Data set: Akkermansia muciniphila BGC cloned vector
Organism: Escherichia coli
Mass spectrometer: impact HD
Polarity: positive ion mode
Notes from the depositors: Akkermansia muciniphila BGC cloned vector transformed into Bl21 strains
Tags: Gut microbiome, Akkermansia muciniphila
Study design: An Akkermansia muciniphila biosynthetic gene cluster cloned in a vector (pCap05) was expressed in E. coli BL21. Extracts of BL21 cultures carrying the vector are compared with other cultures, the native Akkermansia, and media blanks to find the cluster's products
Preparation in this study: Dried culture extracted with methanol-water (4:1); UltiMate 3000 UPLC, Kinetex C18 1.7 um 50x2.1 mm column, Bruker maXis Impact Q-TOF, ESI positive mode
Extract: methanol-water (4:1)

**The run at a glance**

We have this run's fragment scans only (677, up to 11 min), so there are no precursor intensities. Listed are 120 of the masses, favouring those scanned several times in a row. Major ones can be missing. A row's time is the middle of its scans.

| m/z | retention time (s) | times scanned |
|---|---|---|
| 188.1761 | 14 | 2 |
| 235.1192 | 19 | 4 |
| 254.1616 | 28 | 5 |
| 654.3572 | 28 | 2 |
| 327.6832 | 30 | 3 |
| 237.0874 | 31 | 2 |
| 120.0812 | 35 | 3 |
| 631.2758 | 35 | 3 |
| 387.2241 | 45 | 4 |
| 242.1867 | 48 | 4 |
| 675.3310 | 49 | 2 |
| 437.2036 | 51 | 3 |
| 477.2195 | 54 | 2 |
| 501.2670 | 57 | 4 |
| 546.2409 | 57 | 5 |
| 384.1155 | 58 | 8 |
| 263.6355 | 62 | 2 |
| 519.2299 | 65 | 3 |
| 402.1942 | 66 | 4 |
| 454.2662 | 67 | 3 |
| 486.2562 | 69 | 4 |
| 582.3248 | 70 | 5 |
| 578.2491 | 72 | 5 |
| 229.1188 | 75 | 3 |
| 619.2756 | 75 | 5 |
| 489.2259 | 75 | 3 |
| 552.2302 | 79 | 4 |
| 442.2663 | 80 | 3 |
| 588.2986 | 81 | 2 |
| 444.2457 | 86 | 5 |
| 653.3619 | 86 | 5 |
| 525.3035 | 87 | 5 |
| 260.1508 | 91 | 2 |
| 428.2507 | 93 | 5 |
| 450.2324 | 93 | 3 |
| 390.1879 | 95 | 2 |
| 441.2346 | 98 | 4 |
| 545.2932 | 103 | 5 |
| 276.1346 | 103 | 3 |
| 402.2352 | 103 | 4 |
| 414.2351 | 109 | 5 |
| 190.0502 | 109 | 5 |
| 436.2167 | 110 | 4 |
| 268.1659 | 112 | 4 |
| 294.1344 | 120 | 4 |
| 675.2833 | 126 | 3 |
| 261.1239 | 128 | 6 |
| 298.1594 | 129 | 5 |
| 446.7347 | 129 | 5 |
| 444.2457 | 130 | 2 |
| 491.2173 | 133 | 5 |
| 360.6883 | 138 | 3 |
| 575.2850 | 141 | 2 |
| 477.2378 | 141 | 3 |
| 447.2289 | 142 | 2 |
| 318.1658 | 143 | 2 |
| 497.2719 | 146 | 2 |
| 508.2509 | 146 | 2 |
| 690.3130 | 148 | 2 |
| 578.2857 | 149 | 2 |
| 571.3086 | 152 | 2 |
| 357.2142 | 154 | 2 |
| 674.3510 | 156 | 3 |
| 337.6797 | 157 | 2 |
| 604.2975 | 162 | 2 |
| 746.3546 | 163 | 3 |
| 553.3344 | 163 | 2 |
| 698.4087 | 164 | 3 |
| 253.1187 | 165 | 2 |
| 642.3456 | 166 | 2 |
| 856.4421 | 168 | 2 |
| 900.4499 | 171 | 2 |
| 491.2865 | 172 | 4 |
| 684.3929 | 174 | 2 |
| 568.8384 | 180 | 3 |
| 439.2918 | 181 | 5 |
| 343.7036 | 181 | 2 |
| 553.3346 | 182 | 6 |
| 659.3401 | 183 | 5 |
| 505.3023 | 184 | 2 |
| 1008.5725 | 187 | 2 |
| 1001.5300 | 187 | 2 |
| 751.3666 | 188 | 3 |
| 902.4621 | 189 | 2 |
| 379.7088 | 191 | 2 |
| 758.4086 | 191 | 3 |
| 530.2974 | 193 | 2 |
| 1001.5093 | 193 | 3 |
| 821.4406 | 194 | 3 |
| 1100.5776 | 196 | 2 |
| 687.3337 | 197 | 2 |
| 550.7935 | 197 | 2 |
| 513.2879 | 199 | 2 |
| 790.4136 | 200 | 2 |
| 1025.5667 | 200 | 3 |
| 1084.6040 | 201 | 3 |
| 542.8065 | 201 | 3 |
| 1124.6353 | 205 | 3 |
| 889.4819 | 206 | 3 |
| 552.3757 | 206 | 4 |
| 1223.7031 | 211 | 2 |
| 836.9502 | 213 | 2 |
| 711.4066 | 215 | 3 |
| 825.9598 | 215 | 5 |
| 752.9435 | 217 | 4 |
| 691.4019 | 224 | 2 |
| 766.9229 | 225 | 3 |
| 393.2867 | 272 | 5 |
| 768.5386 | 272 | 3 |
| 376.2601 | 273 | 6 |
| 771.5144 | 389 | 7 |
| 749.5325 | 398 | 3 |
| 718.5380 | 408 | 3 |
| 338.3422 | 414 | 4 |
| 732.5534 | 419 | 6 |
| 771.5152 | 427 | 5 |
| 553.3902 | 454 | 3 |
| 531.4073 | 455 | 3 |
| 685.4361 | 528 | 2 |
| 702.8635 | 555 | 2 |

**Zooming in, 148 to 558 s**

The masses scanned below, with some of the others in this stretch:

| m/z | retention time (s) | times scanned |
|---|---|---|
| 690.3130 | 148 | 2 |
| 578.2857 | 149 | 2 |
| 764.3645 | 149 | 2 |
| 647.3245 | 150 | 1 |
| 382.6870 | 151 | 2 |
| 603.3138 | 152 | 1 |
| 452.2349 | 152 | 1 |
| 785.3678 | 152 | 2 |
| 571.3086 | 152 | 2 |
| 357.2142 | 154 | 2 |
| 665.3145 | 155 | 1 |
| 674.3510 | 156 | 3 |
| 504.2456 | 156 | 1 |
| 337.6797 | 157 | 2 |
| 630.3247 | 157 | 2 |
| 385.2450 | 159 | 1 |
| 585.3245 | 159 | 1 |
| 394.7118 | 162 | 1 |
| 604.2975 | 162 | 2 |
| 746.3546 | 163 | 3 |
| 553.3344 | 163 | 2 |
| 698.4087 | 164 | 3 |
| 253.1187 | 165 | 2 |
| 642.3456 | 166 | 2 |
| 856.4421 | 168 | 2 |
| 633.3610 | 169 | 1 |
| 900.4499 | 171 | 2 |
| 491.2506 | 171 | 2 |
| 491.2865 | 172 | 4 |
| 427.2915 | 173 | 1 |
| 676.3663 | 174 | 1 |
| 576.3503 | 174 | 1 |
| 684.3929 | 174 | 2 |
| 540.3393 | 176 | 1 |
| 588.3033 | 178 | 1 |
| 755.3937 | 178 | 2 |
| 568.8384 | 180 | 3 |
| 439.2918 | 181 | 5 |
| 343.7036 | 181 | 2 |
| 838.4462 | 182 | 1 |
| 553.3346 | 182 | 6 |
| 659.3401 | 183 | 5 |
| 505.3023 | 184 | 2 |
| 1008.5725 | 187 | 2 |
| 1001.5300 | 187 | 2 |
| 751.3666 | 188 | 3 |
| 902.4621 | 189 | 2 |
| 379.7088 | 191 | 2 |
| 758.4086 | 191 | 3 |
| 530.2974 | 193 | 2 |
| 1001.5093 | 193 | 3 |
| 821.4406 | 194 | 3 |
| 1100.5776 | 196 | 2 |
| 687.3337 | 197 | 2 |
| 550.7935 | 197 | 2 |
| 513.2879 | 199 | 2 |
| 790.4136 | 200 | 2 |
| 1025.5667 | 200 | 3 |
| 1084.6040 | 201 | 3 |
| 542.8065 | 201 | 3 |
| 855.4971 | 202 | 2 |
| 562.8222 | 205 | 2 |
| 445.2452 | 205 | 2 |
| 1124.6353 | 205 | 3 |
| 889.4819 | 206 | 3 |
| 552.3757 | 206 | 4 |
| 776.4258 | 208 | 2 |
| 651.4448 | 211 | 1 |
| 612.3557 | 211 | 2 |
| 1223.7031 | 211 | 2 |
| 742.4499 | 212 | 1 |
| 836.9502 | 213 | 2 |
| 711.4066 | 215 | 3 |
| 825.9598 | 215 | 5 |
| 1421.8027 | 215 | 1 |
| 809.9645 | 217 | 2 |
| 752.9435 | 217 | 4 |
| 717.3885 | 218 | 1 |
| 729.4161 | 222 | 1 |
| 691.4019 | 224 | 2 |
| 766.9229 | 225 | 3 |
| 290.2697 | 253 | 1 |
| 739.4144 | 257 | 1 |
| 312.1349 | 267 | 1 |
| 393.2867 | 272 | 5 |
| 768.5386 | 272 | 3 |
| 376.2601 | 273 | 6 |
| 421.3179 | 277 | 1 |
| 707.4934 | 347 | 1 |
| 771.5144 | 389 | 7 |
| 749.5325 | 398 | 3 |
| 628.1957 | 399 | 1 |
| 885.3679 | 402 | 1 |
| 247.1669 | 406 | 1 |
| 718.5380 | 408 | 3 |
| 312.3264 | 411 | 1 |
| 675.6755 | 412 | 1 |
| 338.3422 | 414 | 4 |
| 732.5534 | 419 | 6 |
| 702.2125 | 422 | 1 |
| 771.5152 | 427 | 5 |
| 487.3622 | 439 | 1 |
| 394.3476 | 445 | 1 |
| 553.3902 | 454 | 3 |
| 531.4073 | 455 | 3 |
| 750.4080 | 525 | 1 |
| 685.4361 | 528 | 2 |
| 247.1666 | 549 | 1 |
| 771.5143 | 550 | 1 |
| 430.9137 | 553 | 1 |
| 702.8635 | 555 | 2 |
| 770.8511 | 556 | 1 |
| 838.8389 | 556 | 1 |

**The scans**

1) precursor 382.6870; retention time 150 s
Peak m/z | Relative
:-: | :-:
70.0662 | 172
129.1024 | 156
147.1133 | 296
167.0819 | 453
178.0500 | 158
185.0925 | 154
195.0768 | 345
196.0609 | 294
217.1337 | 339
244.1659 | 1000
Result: Fragments with one fitting formula: 147.1133 C6H15N2O2+.

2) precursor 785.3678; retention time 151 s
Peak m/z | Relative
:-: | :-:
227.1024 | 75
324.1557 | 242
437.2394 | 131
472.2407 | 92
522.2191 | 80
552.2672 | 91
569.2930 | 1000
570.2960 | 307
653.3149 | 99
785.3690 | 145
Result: Tentative composition C33H53N8O14+.

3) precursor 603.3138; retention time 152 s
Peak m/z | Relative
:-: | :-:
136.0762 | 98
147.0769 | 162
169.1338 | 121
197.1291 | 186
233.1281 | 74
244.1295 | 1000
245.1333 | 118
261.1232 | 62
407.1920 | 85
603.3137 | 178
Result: Likely CC(C)C(N)C(=O)N1CCCC1C(=O)NC(Cc1ccc(O)cc1)C(=O)N1CCCC1C(=O)NC(CCC(N)=O)C(=O)O or a close isomer (C29H42N6O8, [M+H]+). Likely class: Polypeptides.

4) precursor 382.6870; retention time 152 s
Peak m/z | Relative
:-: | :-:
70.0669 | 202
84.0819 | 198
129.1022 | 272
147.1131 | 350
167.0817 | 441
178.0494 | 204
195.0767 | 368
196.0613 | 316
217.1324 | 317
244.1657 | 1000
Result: Fragments with one fitting formula: 147.1131 C6H15N2O2+.

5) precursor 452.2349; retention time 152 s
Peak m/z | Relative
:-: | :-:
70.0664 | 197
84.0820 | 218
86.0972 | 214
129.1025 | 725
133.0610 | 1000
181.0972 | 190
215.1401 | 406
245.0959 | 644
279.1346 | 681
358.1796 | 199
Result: Fragments with one fitting formula: 86.0972 C5H12N+. Often a marker: 86.0972 (leucine or isoleucine immonium); isomers are possible.

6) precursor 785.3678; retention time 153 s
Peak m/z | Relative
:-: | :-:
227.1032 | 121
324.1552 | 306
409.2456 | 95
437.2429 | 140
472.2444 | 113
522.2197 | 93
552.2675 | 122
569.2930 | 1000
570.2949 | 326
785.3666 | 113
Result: Tentative composition C33H53N8O14+.

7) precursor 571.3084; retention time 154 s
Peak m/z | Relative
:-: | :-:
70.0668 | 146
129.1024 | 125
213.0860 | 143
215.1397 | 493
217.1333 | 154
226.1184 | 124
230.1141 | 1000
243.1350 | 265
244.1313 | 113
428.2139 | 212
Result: [M+H]+ of C25H42N6O9; a weak lead is CCC(C)C(NC(=O)C(N)CCC(=O)O)C(=O)NC(C(=O)N1CCCC1C(=O)NC(CC(N)=O)C(=O)O)C(C)C or something close to it.
Chance of each structure for C25H42N6O9 [M+H]+: 0.13 CCC(C)C(NC(=O)C(N)CCC(=O)O)C(=O)NC(C(=O)N1CCCC1C(=O)NC(CC(N)=O)C(=O)O)C(C)C; 0.87 not listed

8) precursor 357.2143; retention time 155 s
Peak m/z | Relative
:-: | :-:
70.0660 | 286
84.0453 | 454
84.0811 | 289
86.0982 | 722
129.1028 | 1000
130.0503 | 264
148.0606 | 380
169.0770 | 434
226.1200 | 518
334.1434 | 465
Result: C16H29N4O5+; most likely C16H28N4O5 as [M+H]+. No structure assigned.

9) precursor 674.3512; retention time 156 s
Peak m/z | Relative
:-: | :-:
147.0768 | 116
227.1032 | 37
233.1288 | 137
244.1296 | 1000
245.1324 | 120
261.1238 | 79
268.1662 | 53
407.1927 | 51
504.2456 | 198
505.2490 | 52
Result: [M+H]+ of C32H47N7O9; a weak lead is CC(N)C(=O)NC(C(=O)N1CCCC1C(=O)NC(Cc1ccc(O)cc1)C(=O)N1CCCC1C(=O)NC(CCC(N)=O)C(=O)O)C(C)C or something close to it.

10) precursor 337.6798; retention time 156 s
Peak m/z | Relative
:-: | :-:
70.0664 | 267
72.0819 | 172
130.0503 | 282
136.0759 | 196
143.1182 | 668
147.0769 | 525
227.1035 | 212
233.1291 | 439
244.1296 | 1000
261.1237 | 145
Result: Fragments with one fitting formula: 130.0503 C5H8NO3+.

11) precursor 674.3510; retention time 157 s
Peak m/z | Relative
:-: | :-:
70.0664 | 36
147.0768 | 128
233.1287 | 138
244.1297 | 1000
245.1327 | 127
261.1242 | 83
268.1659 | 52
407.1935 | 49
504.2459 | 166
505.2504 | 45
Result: Peaks explained: 504.2459 C24H34N5O7+, 244.1297 C10H18N3O4+. [M+H]+ of C32H47N7O9; a weak lead is CC(N)C(=O)NC(C(=O)N1CCCC1C(=O)NC(Cc1ccc(O)cc1)C(=O)N1CCCC1C(=O)NC(CCC(N)=O)C(=O)O)C(C)C or something close to it.

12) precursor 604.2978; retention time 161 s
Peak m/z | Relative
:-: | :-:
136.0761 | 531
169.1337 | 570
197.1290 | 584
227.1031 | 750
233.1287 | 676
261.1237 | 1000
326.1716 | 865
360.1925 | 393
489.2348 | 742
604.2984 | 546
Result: Fragment formulas: 326.1716 C15H24N3O5+, 261.1237 C14H17N2O3+. Likely beta-casochemotide-1, CC(C)C(NC(=O)C1CCCN1C(=O)C(N)Cc1ccc(O)cc1)C(=O)NC(CCC(=O)O)C(=O)N1CCCC1C(=O)O or a close isomer (C29H41N5O9, [M+H]+).

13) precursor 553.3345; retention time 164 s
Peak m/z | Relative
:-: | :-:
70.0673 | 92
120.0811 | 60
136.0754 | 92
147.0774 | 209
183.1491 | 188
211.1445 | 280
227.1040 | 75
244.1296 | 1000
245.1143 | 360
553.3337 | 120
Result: [M+H]+ of C26H44N6O7; a weak lead is CC(C)CC(N)C(=O)N1CCCC1C(=O)NC(C(=O)N1CCCC1C(=O)NC(CCC(N)=O)C(=O)O)C(C)C or something close to it.

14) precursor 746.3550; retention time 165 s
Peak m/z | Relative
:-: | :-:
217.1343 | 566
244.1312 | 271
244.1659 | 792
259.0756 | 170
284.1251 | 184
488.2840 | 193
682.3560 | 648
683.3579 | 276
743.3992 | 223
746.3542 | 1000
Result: C35H52N7O9S+; most likely C35H51N7O9S as [M+H]+. No structure assigned. Likely class: Polypeptides.
Chance of each structure for C35H51N7O9S [M+H]+: 0.12 CS(=O)CCC(NC(=O)C1CCC(=O)N1)C(=O)N1CCCC1C(=O)NC(Cc1ccccc1)C(=O)N1CCCC1C(=O)NC(CCCCN)C(=O)O (in silico); 0.88 not listed

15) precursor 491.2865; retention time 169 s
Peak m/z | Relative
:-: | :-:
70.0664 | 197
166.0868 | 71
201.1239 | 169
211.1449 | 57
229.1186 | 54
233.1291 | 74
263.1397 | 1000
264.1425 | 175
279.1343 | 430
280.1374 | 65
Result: Tentative composition C25H39N4O6+.

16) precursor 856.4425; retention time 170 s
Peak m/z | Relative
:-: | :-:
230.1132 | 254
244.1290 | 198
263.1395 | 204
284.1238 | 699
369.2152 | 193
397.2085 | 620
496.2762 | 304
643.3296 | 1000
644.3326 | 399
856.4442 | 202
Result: C37H62N9O14+; most likely C37H61N9O14 as [M+H]+. No structure assigned.
Chance of each structure for C37H61N9O14 [M+H]+: 0.07 CCC(C)C(NC(=O)C(CCC(=O)O)NC(=O)CNC(=O)C1CCCN1C(=O)C(NC(=O)C(N)CC(N)=O)C(C)C)C(=O)NC(C(=O)NC(CCC(=O)O)C(=O)O)C(C)C (in silico); 0.04 CC(C)CC(NC(=O)C(CCC(=O)O)NC(=O)CNC(=O)C1CCCN1C(=O)C(NC(=O)C(N)CC(N)=O)C(C)C)C(=O)NC(C(=O)NC(CCC(=O)O)C(=O)O)C(C)C (in silico); 0.89 not listed

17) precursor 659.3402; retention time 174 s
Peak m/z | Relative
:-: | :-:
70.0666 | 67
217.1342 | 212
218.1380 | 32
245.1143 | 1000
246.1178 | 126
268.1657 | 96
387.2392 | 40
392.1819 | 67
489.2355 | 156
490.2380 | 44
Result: Assigned product ions: 489.2355 C24H33N4O7+, 217.1342 C13H17N2O+. Likely CC(NC(=O)C(N)C(C)C)C(=O)N1CCCC1C(=O)NC(Cc1ccccc1)C(=O)N1CCCC1C(=O)NC(CCC(=O)O)C(=O)O or a close isomer (C32H46N6O9, [M+H]+). Likely class: Carboxylic acids and derivatives.

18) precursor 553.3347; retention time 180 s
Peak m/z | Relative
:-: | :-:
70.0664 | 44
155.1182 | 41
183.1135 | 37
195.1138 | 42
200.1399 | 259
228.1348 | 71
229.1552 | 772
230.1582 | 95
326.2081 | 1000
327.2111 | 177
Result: [M+H]+ of C26H44N6O7; a weak lead is CCC(C)C(NC(=O)C(N)CC(N)=O)C(=O)N1CCCC1C(=O)N1CCCC1C(=O)NC(CC(C)C)C(=O)O or something close to it. Likely class: Polypeptides.

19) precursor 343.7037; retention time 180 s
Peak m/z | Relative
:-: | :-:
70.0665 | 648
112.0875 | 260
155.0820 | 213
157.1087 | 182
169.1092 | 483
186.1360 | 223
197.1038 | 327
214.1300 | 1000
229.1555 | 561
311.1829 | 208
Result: No annotation.

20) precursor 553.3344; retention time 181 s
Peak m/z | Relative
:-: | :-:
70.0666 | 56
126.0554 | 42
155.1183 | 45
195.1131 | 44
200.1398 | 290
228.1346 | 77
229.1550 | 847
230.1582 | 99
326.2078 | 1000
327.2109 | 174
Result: Peaks explained: 326.2078 C16H28N3O4+, 229.1550 C11H21N2O3+, 200.1398 C9H18N3O2+. [M+H]+ of C26H44N6O7; a weak lead is CCC(C)C(NC(=O)C(N)CC(N)=O)C(=O)N1CCCC1C(=O)N1CCCC1C(=O)NC(CC(C)C)C(=O)O or something close to it. Likely class: Polypeptides.

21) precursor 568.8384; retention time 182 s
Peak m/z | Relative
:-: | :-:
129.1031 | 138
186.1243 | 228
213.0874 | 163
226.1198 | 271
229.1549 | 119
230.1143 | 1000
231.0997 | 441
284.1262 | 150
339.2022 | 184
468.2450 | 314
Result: Fragments with one fitting formula: 129.1031 C6H13N2O+.

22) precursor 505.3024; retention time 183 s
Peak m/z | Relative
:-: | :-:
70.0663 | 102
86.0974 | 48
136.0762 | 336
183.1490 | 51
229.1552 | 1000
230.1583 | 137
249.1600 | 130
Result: Fragment formulas: 249.1600 C14H21N2O2+, 229.1552 C11H21N2O3+, 136.0762 C8H10NO+, 70.0663 C4H8N+. [M+H]+ of C26H40N4O6; a weak lead is CCC(C)C(NC(=O)C1CCCN1C(=O)C(NC(=O)C(N)Cc1ccc(O)cc1)C(C)CC)C(=O)O or something close to it.

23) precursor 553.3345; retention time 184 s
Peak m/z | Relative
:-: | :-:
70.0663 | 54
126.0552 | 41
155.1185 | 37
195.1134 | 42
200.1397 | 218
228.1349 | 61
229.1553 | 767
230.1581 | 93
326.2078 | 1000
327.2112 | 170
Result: [M+H]+ of C26H44N6O7; a weak lead is CCC(C)C(NC(=O)C(N)CC(N)=O)C(=O)N1CCCC1C(=O)N1CCCC1C(=O)NC(CC(C)C)C(=O)O or something close to it. Likely class: Polypeptides.

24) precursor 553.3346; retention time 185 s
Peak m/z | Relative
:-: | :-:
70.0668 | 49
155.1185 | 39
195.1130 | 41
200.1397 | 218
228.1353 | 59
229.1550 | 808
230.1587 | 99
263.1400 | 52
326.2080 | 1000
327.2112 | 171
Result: [M+H]+ of C26H44N6O7; a weak lead is CCC(C)C(NC(=O)C(N)CC(N)=O)C(=O)N1CCCC1C(=O)N1CCCC1C(=O)NC(CC(C)C)C(=O)O or something close to it. Likely class: Polypeptides.

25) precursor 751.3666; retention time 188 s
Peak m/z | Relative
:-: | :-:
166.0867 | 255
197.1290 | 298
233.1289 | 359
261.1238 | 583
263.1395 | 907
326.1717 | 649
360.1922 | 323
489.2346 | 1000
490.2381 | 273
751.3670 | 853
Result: Peaks explained: 489.2346 C24H33N4O7+, 263.1395 C14H19N2O3+. Likely CC(C)C(NC(=O)C1CCCN1C(=O)C(N)Cc1ccc(O)cc1)C(=O)NC(CCC(=O)O)C(=O)N1CCCC1C(=O)NC(Cc1ccccc1)C(=O)O or a close isomer (C38H50N6O10, [M+H]+).

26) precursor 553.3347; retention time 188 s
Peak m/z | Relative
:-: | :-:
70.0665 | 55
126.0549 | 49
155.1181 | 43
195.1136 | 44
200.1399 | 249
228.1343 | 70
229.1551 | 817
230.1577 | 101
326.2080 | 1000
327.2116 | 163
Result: Fragments: 326.2080 C16H28N3O4+, 229.1551 C11H21N2O3+, 228.1343 C10H18N3O3+, 200.1399 C9H18N3O2+. [M+H]+ of C26H44N6O7; a weak lead is CCC(C)C(NC(=O)C(N)CC(N)=O)C(=O)N1CCCC1C(=O)N1CCCC1C(=O)NC(CC(C)C)C(=O)O or something close to it.

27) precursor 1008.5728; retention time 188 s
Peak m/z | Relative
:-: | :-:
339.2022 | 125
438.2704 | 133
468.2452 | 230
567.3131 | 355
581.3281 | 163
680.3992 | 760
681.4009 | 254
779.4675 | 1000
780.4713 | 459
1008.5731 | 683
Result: [M+H]+ of C46H77N11O14; a weak lead is CCC(C)C(NC(=O)C(CCC(=O)O)NC(=O)C(CC(C)C)NC(=O)C(CCC(N)=O)NC(=O)C1CCCN1C(=O)C(N)C(C)C)C(=O)NC(C(=O)N1CCCC1C(=O)NC(CC(N)=O)C(=O)O)C(C)C or something close to it.

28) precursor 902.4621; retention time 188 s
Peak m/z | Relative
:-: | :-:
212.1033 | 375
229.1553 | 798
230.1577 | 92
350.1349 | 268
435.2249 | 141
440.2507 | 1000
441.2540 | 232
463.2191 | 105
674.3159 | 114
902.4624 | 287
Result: [M+H]+ of C42H63N9O13; a weak lead is CCC(C)C(NC(=O)C1CCCN1C(=O)C(CC(N)=O)NC(=O)C1CCCN1C(=O)C(NC(=O)C(CC(=O)O)NC(=O)C(CO)NC(=O)C(N)Cc1ccccc1)C(C)CC)C(=O)O or something close to it. Likely class: Peptidomimetics.
Chance of each structure for C42H63N9O13 [M+H]+: 0.28 CCC(C)C(NC(=O)C1CCCN1C(=O)C(CC(N)=O)NC(=O)C1CCCN1C(=O)C(NC(=O)C(CC(=O)O)NC(=O)C(CO)NC(=O)C(N)Cc1ccccc1)C(C)CC)C(=O)O; 0.72 not listed

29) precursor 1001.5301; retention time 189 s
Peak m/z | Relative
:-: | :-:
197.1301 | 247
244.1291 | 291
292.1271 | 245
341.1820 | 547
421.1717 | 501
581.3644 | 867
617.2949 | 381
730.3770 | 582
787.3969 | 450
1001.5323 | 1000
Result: [M+H]+ of C47H72N10O14; a weak lead is CC(C)CC(NC(=O)C(NC(=O)C1CCCN1C(=O)C(CCC(=O)O)NC(=O)C(CCC(N)=O)NC(=O)C(N)Cc1ccc(O)cc1)C(C)C)C(=O)NCC(=O)N1CCCC1C(=O)NC(C(=O)O)C(C)C or something close to it.
Chance of each structure for C47H72N10O14 [M+H]+: 0.43 CC(C)CC(NC(=O)C(NC(=O)C1CCCN1C(=O)C(CCC(=O)O)NC(=O)C(CCC(N)=O)NC(=O)C(N)Cc1ccc(O)cc1)C(C)C)C(=O)NCC(=O)N1CCCC1C(=O)NC(C(=O)O)C(C)C; 0.57 not listed

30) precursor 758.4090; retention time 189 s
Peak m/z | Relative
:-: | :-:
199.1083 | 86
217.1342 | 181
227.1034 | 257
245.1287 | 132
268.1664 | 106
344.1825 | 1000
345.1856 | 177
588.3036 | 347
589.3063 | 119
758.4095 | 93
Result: C37H56N7O10+; most likely C37H55N7O10 as [M+H]+. No structure assigned. Likely class: Carboxylic acids and derivatives.
Chance of each structure for C37H55N7O10 [M+H]+: 0.22 CC(NC(=O)C(N)C(C)C)C(=O)N1CCCC1C(=O)NC(Cc1ccccc1)C(=O)N1CCCC1C(=O)NC(CCC(=O)O)C(=O)NC(C(=O)O)C(C)C (in silico); 0.78 not listed

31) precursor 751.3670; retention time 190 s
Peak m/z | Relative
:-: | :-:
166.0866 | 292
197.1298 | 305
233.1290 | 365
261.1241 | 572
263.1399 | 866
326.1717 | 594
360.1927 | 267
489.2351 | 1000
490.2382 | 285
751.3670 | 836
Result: Assigned product ions: 489.2351 C24H33N4O7+, 326.1717 C15H24N3O5+, 263.1399 C14H19N2O3+. Likely CC(C)C(NC(=O)C1CCCN1C(=O)C(N)Cc1ccc(O)cc1)C(=O)NC(CCC(=O)O)C(=O)N1CCCC1C(=O)NC(Cc1ccccc1)C(=O)O or a close isomer (C38H50N6O10, [M+H]+). Likely class: Carboxylic acids and derivatives.

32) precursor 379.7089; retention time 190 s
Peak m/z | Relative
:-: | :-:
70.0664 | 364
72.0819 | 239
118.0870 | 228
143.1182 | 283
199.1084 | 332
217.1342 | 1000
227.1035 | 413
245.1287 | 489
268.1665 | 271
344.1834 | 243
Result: Fragments with one fitting formula: 118.0870 C5H12NO2+.

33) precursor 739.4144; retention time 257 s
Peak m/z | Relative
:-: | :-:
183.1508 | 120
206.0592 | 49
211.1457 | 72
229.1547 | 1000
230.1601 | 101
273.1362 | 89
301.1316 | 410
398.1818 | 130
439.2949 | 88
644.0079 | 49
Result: Assigned ions: 301.1316 C15H17N4O3+, 273.1362 C14H17N4O2+, 229.1547 C11H21N2O3+, 183.1508 C10H19N2O+. C37H55N8O8+; most likely C37H54N8O8 as [M+H]+. No structure assigned.

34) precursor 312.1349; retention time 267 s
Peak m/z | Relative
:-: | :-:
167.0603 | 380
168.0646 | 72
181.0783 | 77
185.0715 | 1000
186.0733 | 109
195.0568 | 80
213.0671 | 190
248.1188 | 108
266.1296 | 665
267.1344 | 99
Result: Losses from the precursor: CH2O2 to 266.1296, CH2O2 + H2O to 248.1188. [M+H]+ of C17H17N3O3; best candidate, uncertain: CC(C)C(NC(=O)c1cc2c(cn1)[nH]c1ccccc12)C(=O)O.
Chance of each structure for C17H17N3O3 [M+H]+: 0.58 CC(C)C(NC(=O)c1cc2c(cn1)[nH]c1ccccc12)C(=O)O; 0.05 CC(C)C(NC(=O)c1nccc2c1[nH]c1ccccc12)C(=O)O (in silico); 0.37 not listed

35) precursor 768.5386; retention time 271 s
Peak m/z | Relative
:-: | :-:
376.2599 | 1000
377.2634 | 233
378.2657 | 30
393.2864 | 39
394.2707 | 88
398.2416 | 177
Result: [2M+NH4]+ of C21H33N3O3; best candidate, uncertain: CC(C)(C)C(=O)Nc1cc(NC(=O)C(C)(C)C)cc(NC(=O)C(C)(C)C)c1. Likely class: Benzene and substituted derivatives. This ion alone may not settle the call.

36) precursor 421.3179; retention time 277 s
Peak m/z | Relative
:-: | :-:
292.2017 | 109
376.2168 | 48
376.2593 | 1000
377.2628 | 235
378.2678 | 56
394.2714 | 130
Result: Losses from the precursor: C2H7N to 376.2593. Fragment formulas: 376.2593 C21H34N3O3+, 292.2017 C16H26N3O2+. Tentative composition C23H41N4O3+.

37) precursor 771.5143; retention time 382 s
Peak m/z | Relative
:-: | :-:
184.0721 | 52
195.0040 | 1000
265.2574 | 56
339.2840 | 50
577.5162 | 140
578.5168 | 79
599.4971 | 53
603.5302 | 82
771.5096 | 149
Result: Fragments: 577.5162 C35H70NaO4+, 195.0040 C3H9NaO6P+. C40H77NaO10P+; most likely C40H77O10P as [M+Na]+. No structure assigned.

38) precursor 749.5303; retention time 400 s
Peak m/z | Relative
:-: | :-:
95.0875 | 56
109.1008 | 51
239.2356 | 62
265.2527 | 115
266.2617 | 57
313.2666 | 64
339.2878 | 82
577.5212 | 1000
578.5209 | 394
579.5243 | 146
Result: Tentative composition C40H78O10P+.

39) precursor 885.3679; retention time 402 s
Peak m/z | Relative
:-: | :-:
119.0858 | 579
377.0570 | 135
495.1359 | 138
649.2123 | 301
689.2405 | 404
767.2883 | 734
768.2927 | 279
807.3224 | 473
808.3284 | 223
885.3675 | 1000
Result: Losses from the precursor: C6H6 to 807.3224. [M+H]+ of C53H58O8P2; best candidate, uncertain: CC(C)(c1ccccc1)c1ccc(OP2(=O)OCC3(CO2)COP(=O)(Oc2ccc(C(C)(C)c4ccccc4)cc2C(C)(C)c2ccccc2)OC3)c(C(C)(C)c2ccccc2)c1.
Chance of each structure for C53H58O8P2 [M+H]+: 0.55 CC(C)(c1ccccc1)c1ccc(OP2(=O)OCC3(CO2)COP(=O)(Oc2ccc(C(C)(C)c4ccccc4)cc2C(C)(C)c2ccccc2)OC3)c(C(C)(C)c2ccccc2)c1; 0.45 not listed

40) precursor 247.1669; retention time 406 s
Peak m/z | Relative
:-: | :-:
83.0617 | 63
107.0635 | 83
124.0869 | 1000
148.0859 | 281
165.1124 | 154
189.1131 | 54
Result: Tentative composition C12H19N6+. This spectrum alone may not be enough to confirm it.

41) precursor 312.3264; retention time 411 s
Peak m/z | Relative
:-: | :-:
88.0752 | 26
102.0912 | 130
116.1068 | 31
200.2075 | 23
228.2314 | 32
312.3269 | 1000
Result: C20H42NO+; most likely C20H41NO as [M+H]+. No structure assigned.
Chance of each structure for C20H41NO [M+H]+: 0.11 N-pentadecylpentanamide, CCCCCCCCCCCCCCCNC(=O)CCCC; 0.07 N-octyldodecanamide, CCCCCCCCCCCC(=O)NCCCCCCCC; 0.82 not listed

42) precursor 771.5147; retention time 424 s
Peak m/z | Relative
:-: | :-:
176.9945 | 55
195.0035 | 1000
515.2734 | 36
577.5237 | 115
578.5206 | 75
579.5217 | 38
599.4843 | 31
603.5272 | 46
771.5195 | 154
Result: Assigned product ions: 577.5237 C37H69O4+, 195.0035 C3H9NaO6P+. C40H77NaO10P+; most likely C40H77O10P as [M+Na]+. No structure assigned. Likely class: Glycerophospholipids.

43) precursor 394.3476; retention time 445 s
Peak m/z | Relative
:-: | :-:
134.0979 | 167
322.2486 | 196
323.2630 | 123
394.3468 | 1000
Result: Composition C28H44N+; not identified further. A better scan would help confirm this.

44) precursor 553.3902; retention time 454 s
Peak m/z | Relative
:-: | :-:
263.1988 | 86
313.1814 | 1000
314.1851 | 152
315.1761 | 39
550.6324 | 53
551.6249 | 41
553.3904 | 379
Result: Fragments: 313.1814 C15H30NaO3S+, 263.1988 C15H28NaO2+. C30H58NaO5S+; most likely C30H58O5S as [M+Na]+. No structure assigned.
Chance of each structure for C30H58O5S [M+Na]+: 0.37 Didodecyl 3,3'-sulphinylbispropionate, CCCCCCCCCCCCOC(=O)CC[S+]([O-])CCC(=O)OCCCCCCCCCCCC; 0.63 not listed

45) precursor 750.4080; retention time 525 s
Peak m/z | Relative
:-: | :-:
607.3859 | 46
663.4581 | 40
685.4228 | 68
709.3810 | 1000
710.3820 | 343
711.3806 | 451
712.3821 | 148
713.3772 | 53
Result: No confident match or formula.

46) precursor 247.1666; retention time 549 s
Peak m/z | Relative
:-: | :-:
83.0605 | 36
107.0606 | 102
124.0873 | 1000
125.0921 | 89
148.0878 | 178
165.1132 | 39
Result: Tentative composition C12H19N6+.

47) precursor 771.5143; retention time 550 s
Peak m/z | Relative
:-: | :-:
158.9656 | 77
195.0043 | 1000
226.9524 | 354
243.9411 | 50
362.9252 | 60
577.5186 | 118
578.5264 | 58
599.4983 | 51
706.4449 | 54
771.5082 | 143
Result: Tentative composition C40H77NaO10P+. Likely class: Glycerophospholipids.

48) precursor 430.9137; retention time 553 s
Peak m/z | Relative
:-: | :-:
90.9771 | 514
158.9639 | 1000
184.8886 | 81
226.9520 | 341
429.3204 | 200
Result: Reads as salt cluster ion.

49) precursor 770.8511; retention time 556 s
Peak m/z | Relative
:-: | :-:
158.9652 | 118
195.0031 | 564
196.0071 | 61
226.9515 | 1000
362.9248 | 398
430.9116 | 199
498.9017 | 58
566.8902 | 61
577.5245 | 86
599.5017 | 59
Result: Reads as salt cluster ion. A better scan would help confirm this.

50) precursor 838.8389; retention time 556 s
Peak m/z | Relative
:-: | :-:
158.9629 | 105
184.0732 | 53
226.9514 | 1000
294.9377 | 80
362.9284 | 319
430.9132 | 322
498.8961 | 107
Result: Reads as salt cluster ion.

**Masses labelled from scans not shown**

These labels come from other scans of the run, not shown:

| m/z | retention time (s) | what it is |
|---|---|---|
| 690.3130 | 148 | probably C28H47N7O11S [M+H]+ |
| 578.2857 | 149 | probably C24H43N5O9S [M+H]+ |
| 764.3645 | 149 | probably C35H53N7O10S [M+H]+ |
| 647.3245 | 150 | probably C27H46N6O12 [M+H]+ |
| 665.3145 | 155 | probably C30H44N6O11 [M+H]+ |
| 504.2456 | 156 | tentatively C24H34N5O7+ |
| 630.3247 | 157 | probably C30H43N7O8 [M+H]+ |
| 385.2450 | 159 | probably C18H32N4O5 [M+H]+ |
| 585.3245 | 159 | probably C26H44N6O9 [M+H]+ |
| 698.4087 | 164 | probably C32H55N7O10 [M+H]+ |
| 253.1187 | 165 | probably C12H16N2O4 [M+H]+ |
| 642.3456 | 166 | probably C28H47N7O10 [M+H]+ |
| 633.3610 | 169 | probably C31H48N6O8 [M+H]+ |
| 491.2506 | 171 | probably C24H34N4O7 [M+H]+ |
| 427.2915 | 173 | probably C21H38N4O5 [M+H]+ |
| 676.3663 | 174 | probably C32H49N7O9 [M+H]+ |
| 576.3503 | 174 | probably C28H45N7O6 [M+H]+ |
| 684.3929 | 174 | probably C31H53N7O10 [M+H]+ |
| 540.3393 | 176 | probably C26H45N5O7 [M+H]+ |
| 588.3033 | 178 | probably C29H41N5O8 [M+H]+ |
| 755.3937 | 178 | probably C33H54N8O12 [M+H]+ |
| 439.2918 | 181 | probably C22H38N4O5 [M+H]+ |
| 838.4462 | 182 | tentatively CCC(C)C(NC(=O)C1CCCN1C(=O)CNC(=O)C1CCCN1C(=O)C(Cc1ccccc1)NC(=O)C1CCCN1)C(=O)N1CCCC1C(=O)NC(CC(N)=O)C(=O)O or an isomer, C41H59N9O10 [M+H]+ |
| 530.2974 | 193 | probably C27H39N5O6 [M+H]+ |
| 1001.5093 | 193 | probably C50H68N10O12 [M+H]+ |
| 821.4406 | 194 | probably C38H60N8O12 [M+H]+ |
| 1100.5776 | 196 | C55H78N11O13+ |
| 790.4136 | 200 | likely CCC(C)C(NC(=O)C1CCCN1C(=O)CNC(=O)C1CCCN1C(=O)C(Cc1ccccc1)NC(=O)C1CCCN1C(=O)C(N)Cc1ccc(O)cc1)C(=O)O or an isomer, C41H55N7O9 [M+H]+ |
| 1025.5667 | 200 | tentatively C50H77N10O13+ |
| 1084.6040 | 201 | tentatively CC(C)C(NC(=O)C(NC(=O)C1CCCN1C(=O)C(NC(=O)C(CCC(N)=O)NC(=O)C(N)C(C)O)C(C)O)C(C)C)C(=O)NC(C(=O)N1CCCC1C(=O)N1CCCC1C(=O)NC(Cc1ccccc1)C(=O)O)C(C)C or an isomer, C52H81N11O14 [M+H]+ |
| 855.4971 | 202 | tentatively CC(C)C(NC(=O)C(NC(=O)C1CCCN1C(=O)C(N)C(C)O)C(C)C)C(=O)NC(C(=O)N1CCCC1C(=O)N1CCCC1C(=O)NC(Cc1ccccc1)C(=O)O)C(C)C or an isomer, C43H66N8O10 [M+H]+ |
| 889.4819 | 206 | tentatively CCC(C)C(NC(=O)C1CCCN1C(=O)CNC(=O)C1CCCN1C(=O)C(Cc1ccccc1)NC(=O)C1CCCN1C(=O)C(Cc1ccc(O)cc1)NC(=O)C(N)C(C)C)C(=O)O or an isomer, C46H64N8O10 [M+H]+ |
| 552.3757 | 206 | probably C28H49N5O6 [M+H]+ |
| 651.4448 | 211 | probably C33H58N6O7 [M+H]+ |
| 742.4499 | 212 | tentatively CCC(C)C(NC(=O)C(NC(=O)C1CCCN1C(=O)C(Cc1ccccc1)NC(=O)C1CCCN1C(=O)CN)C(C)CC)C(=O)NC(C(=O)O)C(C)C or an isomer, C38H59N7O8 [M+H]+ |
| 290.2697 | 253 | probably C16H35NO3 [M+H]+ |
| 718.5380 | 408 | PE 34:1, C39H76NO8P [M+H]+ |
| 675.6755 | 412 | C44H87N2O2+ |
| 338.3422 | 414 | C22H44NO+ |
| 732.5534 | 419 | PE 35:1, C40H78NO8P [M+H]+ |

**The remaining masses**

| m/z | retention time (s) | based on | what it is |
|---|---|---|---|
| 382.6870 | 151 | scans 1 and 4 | unassigned |
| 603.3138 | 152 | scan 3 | likely CC(C)C(N)C(=O)N1CCCC1C(=O)NC(Cc1ccc(O)cc1)C(=O)N1CCCC1C(=O)NC(CCC(N)=O)C(=O)O or an isomer, C29H42N6O8 [M+H]+ |
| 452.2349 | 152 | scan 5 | unassigned |
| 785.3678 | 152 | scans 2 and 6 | tentatively C33H53N8O14+ |
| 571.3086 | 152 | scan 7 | tentatively CCC(C)C(NC(=O)C(N)CCC(=O)O)C(=O)NC(C(=O)N1CCCC1C(=O)NC(CC(N)=O)C(=O)O)C(C)C or an isomer, C25H42N6O9 [M+H]+ |
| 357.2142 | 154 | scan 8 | probably C16H28N4O5 [M+H]+ |
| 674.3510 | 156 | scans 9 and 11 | tentatively CC(N)C(=O)NC(C(=O)N1CCCC1C(=O)NC(Cc1ccc(O)cc1)C(=O)N1CCCC1C(=O)NC(CCC(N)=O)C(=O)O)C(C)C or an isomer, C32H47N7O9 [M+H]+ |
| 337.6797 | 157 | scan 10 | unassigned |
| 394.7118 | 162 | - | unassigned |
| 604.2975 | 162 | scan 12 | likely beta-casochemotide-1 or an isomer, C29H41N5O9 [M+H]+ |
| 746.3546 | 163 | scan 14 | probably C35H51N7O9S [M+H]+ |
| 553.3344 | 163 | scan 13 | tentatively CC(C)CC(N)C(=O)N1CCCC1C(=O)NC(C(=O)N1CCCC1C(=O)NC(CCC(N)=O)C(=O)O)C(C)C or an isomer, C26H44N6O7 [M+H]+ |
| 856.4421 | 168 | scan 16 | probably C37H61N9O14 [M+H]+ |
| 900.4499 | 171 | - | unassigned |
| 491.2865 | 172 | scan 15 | tentatively C25H39N4O6+ |
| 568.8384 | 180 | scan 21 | unassigned |
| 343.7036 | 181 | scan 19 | unassigned |
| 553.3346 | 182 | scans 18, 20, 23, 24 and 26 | tentatively CCC(C)C(NC(=O)C(N)CC(N)=O)C(=O)N1CCCC1C(=O)N1CCCC1C(=O)NC(CC(C)C)C(=O)O or an isomer, C26H44N6O7 [M+H]+ |
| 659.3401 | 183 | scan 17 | likely CC(NC(=O)C(N)C(C)C)C(=O)N1CCCC1C(=O)NC(Cc1ccccc1)C(=O)N1CCCC1C(=O)NC(CCC(=O)O)C(=O)O or an isomer, C32H46N6O9 [M+H]+ |
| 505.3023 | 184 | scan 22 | tentatively CCC(C)C(NC(=O)C1CCCN1C(=O)C(NC(=O)C(N)Cc1ccc(O)cc1)C(C)CC)C(=O)O or an isomer, C26H40N4O6 [M+H]+ |
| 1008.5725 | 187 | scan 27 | tentatively CCC(C)C(NC(=O)C(CCC(=O)O)NC(=O)C(CC(C)C)NC(=O)C(CCC(N)=O)NC(=O)C1CCCN1C(=O)C(N)C(C)C)C(=O)NC(C(=O)N1CCCC1C(=O)NC(CC(N)=O)C(=O)O)C(C)C or an isomer, C46H77N11O14 [M+H]+ |
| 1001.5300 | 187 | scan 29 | tentatively CC(C)CC(NC(=O)C(NC(=O)C1CCCN1C(=O)C(CCC(=O)O)NC(=O)C(CCC(N)=O)NC(=O)C(N)Cc1ccc(O)cc1)C(C)C)C(=O)NCC(=O)N1CCCC1C(=O)NC(C(=O)O)C(C)C or an isomer, C47H72N10O14 [M+H]+ |
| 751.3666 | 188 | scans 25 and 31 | likely CC(C)C(NC(=O)C1CCCN1C(=O)C(N)Cc1ccc(O)cc1)C(=O)NC(CCC(=O)O)C(=O)N1CCCC1C(=O)NC(Cc1ccccc1)C(=O)O or an isomer, C38H50N6O10 [M+H]+ |
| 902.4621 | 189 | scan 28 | tentatively CCC(C)C(NC(=O)C1CCCN1C(=O)C(CC(N)=O)NC(=O)C1CCCN1C(=O)C(NC(=O)C(CC(=O)O)NC(=O)C(CO)NC(=O)C(N)Cc1ccccc1)C(C)CC)C(=O)O or an isomer, C42H63N9O13 [M+H]+ |
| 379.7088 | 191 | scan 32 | unassigned |
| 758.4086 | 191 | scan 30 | probably C37H55N7O10 [M+H]+ |
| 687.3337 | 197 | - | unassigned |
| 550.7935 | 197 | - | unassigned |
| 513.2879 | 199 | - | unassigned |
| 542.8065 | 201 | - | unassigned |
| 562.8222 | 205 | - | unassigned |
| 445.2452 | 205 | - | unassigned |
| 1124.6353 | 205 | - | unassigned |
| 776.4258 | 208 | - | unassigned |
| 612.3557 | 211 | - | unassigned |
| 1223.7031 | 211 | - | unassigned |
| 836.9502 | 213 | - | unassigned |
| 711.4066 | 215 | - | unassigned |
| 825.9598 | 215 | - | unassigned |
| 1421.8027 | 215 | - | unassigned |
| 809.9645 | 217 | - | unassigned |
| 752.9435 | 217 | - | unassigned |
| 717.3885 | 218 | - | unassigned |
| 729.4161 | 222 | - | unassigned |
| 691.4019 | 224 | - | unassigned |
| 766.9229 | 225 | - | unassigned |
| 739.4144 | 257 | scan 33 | probably C37H54N8O8 [M+H]+ |
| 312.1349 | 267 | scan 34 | tentatively CC(C)C(NC(=O)c1cc2c(cn1)[nH]c1ccccc12)C(=O)O, C17H17N3O3 [M+H]+ |
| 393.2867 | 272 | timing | probably [M+NH4]+ of the molecule that gives 768.5386 (C21H33N3O3), usually a lab contaminant |
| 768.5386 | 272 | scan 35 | tentatively CC(C)(C)C(=O)Nc1cc(NC(=O)C(C)(C)C)cc(NC(=O)C(C)(C)C)c1, C21H33N3O3 [2M+NH4]+, usually a lab contaminant |
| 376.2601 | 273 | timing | probably [M+H]+ of the molecule that gives 768.5386 (C21H33N3O3), usually a lab contaminant |
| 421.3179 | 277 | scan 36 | tentatively C23H41N4O3+ |
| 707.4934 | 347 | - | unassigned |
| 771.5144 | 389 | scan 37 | probably C40H77O10P [M+Na]+ |
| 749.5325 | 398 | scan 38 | tentatively C40H78O10P+ |
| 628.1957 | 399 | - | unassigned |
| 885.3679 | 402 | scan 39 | tentatively CC(C)(c1ccccc1)c1ccc(OP2(=O)OCC3(CO2)COP(=O)(Oc2ccc(C(C)(C)c4ccccc4)cc2C(C)(C)c2ccccc2)OC3)c(C(C)(C)c2ccccc2)c1, C53H58O8P2 [M+H]+, usually a lab contaminant |
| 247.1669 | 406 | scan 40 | tentatively C12H19N6+ |
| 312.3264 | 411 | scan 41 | probably C20H41NO [M+H]+ |
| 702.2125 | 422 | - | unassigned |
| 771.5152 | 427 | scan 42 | probably C40H77O10P [M+Na]+ |
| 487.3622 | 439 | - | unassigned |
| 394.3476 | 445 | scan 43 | probably C28H44N+ |
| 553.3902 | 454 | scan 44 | probably C30H58O5S [M+Na]+ |
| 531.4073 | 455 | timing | probably [M+H]+ of the molecule that gives 553.3902 (C30H58O5S) |
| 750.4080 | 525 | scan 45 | unassigned |
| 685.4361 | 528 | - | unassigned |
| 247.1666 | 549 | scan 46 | tentatively C12H19N6+ |
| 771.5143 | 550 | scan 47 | tentatively C40H77NaO10P+ |
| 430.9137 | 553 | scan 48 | probably a salt cluster ion |
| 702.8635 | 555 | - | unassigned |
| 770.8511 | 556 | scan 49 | probably a salt cluster ion |
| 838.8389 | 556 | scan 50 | probably a salt cluster ion |

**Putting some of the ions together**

- At 272 s, 3 masses probably come from one molecule, tentatively CC(C)(C)C(=O)Nc1cc(NC(=O)C(C)(C)C)cc(NC(=O)C(C)(C)C)c1 (C21H33N3O3), usually a lab contaminant: 768.5386 [2M+NH4]+, 376.2601 [M+H]+ and 393.2867 [M+NH4]+.
- At 454 s, 2 masses probably come from one molecule, C30H58O5S: 553.3902 [M+Na]+ and 531.4073 [M+H]+.